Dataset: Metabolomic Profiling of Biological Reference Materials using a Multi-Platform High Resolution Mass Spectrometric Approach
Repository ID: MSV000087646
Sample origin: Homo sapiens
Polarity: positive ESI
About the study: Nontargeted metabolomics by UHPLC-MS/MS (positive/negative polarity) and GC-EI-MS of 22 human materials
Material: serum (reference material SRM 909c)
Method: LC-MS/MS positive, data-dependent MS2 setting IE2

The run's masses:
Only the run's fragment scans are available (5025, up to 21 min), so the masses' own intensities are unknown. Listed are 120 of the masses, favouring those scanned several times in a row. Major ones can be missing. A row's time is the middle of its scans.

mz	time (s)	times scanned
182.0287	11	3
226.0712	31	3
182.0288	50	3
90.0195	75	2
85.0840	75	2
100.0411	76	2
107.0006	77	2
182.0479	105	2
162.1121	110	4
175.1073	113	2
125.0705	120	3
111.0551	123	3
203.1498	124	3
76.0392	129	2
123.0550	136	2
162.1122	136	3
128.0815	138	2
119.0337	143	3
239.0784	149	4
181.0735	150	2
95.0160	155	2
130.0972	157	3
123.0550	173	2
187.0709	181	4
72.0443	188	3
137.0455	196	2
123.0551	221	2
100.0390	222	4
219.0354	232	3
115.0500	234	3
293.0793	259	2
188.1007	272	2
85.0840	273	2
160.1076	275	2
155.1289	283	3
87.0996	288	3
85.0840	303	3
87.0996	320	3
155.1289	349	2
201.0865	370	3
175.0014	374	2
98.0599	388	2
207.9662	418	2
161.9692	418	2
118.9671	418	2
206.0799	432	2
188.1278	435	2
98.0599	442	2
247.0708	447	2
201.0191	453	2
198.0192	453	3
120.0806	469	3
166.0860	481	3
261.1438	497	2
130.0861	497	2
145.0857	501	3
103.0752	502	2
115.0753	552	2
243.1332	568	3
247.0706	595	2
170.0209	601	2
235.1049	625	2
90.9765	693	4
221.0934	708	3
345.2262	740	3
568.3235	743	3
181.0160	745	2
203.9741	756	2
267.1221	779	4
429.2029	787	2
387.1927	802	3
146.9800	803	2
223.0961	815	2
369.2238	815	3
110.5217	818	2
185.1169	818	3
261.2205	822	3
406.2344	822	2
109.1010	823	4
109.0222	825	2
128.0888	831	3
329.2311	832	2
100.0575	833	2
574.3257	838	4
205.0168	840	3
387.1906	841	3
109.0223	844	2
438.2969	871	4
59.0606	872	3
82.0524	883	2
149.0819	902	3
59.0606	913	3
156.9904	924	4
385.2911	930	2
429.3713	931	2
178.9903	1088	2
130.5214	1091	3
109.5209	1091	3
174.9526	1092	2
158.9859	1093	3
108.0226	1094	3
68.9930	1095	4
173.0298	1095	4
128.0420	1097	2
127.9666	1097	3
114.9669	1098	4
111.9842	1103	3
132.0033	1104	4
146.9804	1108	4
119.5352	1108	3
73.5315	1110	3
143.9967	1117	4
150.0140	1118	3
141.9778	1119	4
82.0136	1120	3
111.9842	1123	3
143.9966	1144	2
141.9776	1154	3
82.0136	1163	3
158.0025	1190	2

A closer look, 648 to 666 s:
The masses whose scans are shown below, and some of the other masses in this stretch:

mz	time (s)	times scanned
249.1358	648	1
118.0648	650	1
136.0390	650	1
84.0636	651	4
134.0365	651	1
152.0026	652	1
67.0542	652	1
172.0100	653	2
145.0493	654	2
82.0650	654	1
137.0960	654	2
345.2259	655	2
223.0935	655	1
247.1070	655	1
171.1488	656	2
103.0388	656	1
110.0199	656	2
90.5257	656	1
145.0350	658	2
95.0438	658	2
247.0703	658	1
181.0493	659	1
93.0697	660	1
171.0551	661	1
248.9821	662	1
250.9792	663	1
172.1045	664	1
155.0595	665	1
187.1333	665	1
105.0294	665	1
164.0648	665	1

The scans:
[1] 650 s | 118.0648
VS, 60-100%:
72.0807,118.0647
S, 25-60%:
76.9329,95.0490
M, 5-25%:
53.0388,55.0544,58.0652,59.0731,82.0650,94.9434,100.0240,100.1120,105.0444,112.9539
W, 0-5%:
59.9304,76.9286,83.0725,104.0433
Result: Composition C8H8N+; not identified further.

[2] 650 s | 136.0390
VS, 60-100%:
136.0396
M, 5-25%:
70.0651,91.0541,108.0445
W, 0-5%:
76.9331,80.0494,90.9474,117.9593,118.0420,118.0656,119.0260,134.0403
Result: Tentative composition C7H6NO2+.

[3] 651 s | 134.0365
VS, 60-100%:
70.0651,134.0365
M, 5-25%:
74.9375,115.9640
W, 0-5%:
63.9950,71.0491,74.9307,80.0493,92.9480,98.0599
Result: Tentative composition C6H9KN+. This ion alone may not settle the call. Estimated probability 0.64.
Annotated peaks: 134.0365 C6H9KN+ (precursor); 70.0651 C4H8N+ (loss of C2HK)

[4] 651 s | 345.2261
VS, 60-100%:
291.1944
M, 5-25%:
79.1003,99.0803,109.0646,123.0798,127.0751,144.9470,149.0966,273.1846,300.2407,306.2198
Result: C18H33O6+; most likely C18H32O6 as [M+H]+. No structure assigned. Estimated probability 0.86.
Ranked candidates for C18H32O6 [M+H]+: delta14-9-PhytoF, CCC(O)C=CC(O)C1CC(O)C(CCCCCCCC(=O)O)O1, p=0.07; delta14-10-PhytoF, CCC(O)C=CC1OC(C(O)CCCCCCCC(=O)O)CC1O, p=0.07; FA 18:2+4O, CCC(O)C1CC(O)C(C=CC(O)CCCCCCCC(=O)O)O1, p=0.07; delta10-13-PhytoF, CCC1OC(C(O)C=CC(O)CCCCCCCC(=O)O)CC1O, p=0.04; something else, p=0.75
Annotated peaks: 291.1944 C18H27O3+ (loss of 3 H2O); 273.1846 C18H25O2+; 149.0966 C10H13O+; 127.0751 C7H11O2+; 123.0798 C8H11O+; 109.0646 C7H9O+; 99.0803 C6H11O+

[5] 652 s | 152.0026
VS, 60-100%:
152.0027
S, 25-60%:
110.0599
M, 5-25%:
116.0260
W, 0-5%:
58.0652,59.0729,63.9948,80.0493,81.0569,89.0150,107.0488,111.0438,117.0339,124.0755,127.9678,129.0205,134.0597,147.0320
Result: Tentative composition C5H8Cl2N+.

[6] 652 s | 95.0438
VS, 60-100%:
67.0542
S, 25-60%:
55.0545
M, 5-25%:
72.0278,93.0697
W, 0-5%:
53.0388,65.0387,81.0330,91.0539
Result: No confident formula. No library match.

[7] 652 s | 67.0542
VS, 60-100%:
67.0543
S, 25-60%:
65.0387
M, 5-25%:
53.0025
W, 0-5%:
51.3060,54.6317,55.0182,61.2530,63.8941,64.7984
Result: Composition C5H7+; not identified further.

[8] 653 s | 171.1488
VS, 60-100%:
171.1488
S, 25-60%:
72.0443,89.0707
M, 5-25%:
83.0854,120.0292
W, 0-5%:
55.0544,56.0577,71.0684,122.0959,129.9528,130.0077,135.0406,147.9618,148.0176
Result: C9H19N2O+; most likely C9H18N2O as [M+H]+. No structure assigned. Estimated probability 0.87.
Ranked candidates for C9H18N2O [M+H]+: 3-Cyclohexyl-1,1-dimethylurea, CN(C)C(=O)NC1CCCCC1, p=0.27; something else, p=0.73
Annotated peaks: 171.1488 C9H19N2O+ (precursor); 89.0707 C3H9N2O+ (loss of C6H10); 83.0854 C6H11+ (loss of C3H8N2O); 72.0443 C3H6NO+ (loss of C6H13N); 55.0544 C4H7+

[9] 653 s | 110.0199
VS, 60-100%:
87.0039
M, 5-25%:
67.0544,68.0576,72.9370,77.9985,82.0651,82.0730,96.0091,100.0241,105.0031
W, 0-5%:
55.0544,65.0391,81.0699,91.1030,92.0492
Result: Likely inorganic or metal-containing ion. This scan alone may not settle the call. Estimated probability 0.90.

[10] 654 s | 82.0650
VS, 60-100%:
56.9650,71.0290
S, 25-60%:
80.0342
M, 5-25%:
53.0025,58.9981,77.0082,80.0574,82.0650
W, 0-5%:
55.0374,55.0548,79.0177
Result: Composition C5H8N+; not identified further. This ion alone may not settle the call. Much of the strong signal is not assigned to this ion.

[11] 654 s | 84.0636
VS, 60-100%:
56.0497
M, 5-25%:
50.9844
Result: C4H7N2+; most likely C4H6N2 as [M+H]+. No structure assigned. What was isolated is the M+1 isotope of that ion. Estimated probability 0.91.

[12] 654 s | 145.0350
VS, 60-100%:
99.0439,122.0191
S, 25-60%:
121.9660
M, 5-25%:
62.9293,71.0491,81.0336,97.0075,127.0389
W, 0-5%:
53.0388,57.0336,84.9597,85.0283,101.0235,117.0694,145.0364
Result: Fragments with one fitting formula: 99.0439 C5H7O2+, 71.0491 C4H7O+. No confident formula. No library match.

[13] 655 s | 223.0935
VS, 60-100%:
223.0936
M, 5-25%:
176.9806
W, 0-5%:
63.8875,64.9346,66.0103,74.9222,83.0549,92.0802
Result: Tentative composition C10H16NaO4+. This scan alone may not settle the call.

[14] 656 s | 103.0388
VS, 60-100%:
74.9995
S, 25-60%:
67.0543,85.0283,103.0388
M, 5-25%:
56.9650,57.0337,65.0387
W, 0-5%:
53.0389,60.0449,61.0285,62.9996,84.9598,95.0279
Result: C4H7O3+; most likely C4H6O3 as [M+H]+. No structure assigned. Much of the strong signal is not assigned to this ion.

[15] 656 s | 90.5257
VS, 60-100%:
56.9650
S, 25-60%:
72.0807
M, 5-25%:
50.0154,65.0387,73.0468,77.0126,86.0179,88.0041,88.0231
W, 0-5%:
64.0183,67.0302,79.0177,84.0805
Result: No confident formula. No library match.

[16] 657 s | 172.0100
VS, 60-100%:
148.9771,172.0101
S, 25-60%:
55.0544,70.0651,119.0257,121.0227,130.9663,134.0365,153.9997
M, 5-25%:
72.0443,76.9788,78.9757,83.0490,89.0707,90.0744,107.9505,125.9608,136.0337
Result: Mass differences fit H2O to 153.9997, HCl to 136.0337. No confident formula. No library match.

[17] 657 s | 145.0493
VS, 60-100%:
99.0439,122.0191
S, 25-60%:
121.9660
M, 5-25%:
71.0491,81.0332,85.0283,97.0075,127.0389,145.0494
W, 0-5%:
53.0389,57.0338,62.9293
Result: Composition C6H9O4+; not identified further. Much of the strong signal is not assigned to this ion.

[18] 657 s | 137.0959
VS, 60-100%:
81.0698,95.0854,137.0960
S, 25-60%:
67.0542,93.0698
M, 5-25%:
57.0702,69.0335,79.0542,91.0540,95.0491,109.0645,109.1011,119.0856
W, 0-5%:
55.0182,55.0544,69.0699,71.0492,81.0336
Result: Composition C9H13O+; not identified further. Estimated probability 1.00.
Annotated peaks: 137.0960 C9H13O+ (precursor); 119.0856 C9H11+ (loss of H2O); 109.1011 C8H13+ (loss of CO); 109.0645 C7H9O+ (loss of C2H4); 95.0854 C7H11+ (loss of C2H2O); 95.0491 C6H7O+ (loss of C3H6); 93.0698 C7H9+ (loss of C2H4O); 91.0540 C7H7+ (loss of C2H6O); 81.0698 C6H9+ (loss of C3H4O); 81.0336 C5H5O+ (loss of C4H8); 79.0542 C6H7+ (loss of C3H6O); 69.0335 C4H5O+ (loss of C5H8); 67.0542 C5H7+ (loss of C4H6O); 57.0702 C4H9+ (loss of C5H4O); 55.0544 C4H7+ (loss of C5H6O)

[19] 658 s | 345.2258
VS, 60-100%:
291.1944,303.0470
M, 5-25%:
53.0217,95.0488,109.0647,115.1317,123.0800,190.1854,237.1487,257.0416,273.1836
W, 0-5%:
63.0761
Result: Tentative composition C18H33O6+. Estimated probability 0.61.
Ranked candidates for C18H32O6 [M+H]+: delta14-9-PhytoF, CCC(O)C=CC(O)C1CC(O)C(CCCCCCCC(=O)O)O1, p=0.16; FA 18:2+4O, CCC(O)C1CC(O)C(C=CC(O)CCCCCCCC(=O)O)O1, p=0.09; delta14-10-PhytoF, CCC(O)C=CC1OC(C(O)CCCCCCCC(=O)O)CC1O, p=0.05; something else, p=0.70
Annotated peaks: 291.1944 C18H27O3+ (loss of 3 H2O); 273.1836 C18H25O2+; 123.0800 C8H11O+; 109.0647 C7H9O+; 95.0488 C6H7O+

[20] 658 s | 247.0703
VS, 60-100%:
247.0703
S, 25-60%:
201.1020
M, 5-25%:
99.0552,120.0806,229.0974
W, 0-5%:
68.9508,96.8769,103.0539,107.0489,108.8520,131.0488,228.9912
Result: Fragments with one fitting formula: 120.0806 C8H10N+, 99.0552 C4H7N2O+. No confident formula. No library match.

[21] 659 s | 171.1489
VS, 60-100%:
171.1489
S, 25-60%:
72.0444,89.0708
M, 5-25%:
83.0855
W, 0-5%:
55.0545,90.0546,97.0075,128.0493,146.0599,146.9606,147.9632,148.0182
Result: C9H19N2O+; most likely C9H18N2O as [M+H]+. No structure assigned. Estimated probability 0.89.
Ranked candidates for C9H18N2O [M+H]+: 3-Cyclohexyl-1,1-dimethylurea, CN(C)C(=O)NC1CCCCC1, p=0.27; something else, p=0.73
Annotated peaks: 171.1489 C9H19N2O+ (precursor); 89.0708 C3H9N2O+ (loss of C6H10); 83.0855 C6H11+ (loss of C3H8N2O); 72.0444 C3H6NO+ (loss of C6H13N); 55.0545 C4H7+

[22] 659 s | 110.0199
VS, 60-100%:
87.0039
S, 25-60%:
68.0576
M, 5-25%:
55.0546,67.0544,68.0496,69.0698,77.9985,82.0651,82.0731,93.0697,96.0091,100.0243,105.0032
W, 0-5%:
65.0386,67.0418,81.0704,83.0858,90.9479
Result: Likely inorganic or metal-containing ion. This scan alone may not settle the call. Estimated probability 0.90.

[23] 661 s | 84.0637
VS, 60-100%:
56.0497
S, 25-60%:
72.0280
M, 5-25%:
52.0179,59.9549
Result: C4H7N2+; most likely C4H6N2 as [M+H]+. No structure assigned. What was isolated is the M+1 isotope of that ion. Estimated probability 0.91.

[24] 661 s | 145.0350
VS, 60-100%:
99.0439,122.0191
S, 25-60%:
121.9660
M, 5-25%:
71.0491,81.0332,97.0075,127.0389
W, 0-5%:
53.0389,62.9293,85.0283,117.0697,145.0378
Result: Fragments with one fitting formula: 99.0439 C5H7O2+, 81.0332 C5H5O+, 71.0491 C4H7O+. No confident formula. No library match.

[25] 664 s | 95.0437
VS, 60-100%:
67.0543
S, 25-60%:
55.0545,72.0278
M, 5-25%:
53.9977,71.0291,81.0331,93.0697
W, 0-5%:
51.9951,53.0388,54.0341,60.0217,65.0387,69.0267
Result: No confident formula. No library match.

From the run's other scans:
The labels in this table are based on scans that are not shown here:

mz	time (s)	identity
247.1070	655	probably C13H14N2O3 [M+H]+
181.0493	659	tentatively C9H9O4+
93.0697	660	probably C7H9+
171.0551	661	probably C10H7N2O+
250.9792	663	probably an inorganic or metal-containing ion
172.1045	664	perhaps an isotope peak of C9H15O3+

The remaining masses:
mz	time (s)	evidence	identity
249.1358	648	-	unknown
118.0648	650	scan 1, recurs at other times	probably C8H8N+ (perhaps background, or a peak's tail)
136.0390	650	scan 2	tentatively C7H6NO2+
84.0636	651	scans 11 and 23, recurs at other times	perhaps an isotope peak of C4H7N2+ (perhaps background, or a peak's tail)
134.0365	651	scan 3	tentatively C6H9KN+
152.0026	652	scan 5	tentatively C5H8Cl2N+
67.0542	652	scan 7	probably C5H7+
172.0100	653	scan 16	unknown
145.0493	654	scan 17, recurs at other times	probably C6H9O4+ (the spectrum may be mixed) (perhaps background, or a peak's tail)
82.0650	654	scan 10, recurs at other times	probably C5H8N+ (the spectrum may be mixed) (perhaps background, or a peak's tail)
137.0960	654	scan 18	C9H13O+
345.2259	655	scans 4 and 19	probably C18H32O6 [M+H]+
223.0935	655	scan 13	tentatively C10H16NaO4+
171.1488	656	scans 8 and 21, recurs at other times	probably C9H18N2O [M+H]+ (perhaps background, or a peak's tail)
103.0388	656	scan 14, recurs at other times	probably C4H6O3 [M+H]+ (the spectrum may be mixed) (perhaps background, or a peak's tail)
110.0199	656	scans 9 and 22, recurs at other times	probably an inorganic or metal-containing ion (perhaps background, or a peak's tail)
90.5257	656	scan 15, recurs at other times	unknown (perhaps background, or a peak's tail)
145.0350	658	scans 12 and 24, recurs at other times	unknown (perhaps background, or a peak's tail)
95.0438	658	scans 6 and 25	unknown
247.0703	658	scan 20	unknown
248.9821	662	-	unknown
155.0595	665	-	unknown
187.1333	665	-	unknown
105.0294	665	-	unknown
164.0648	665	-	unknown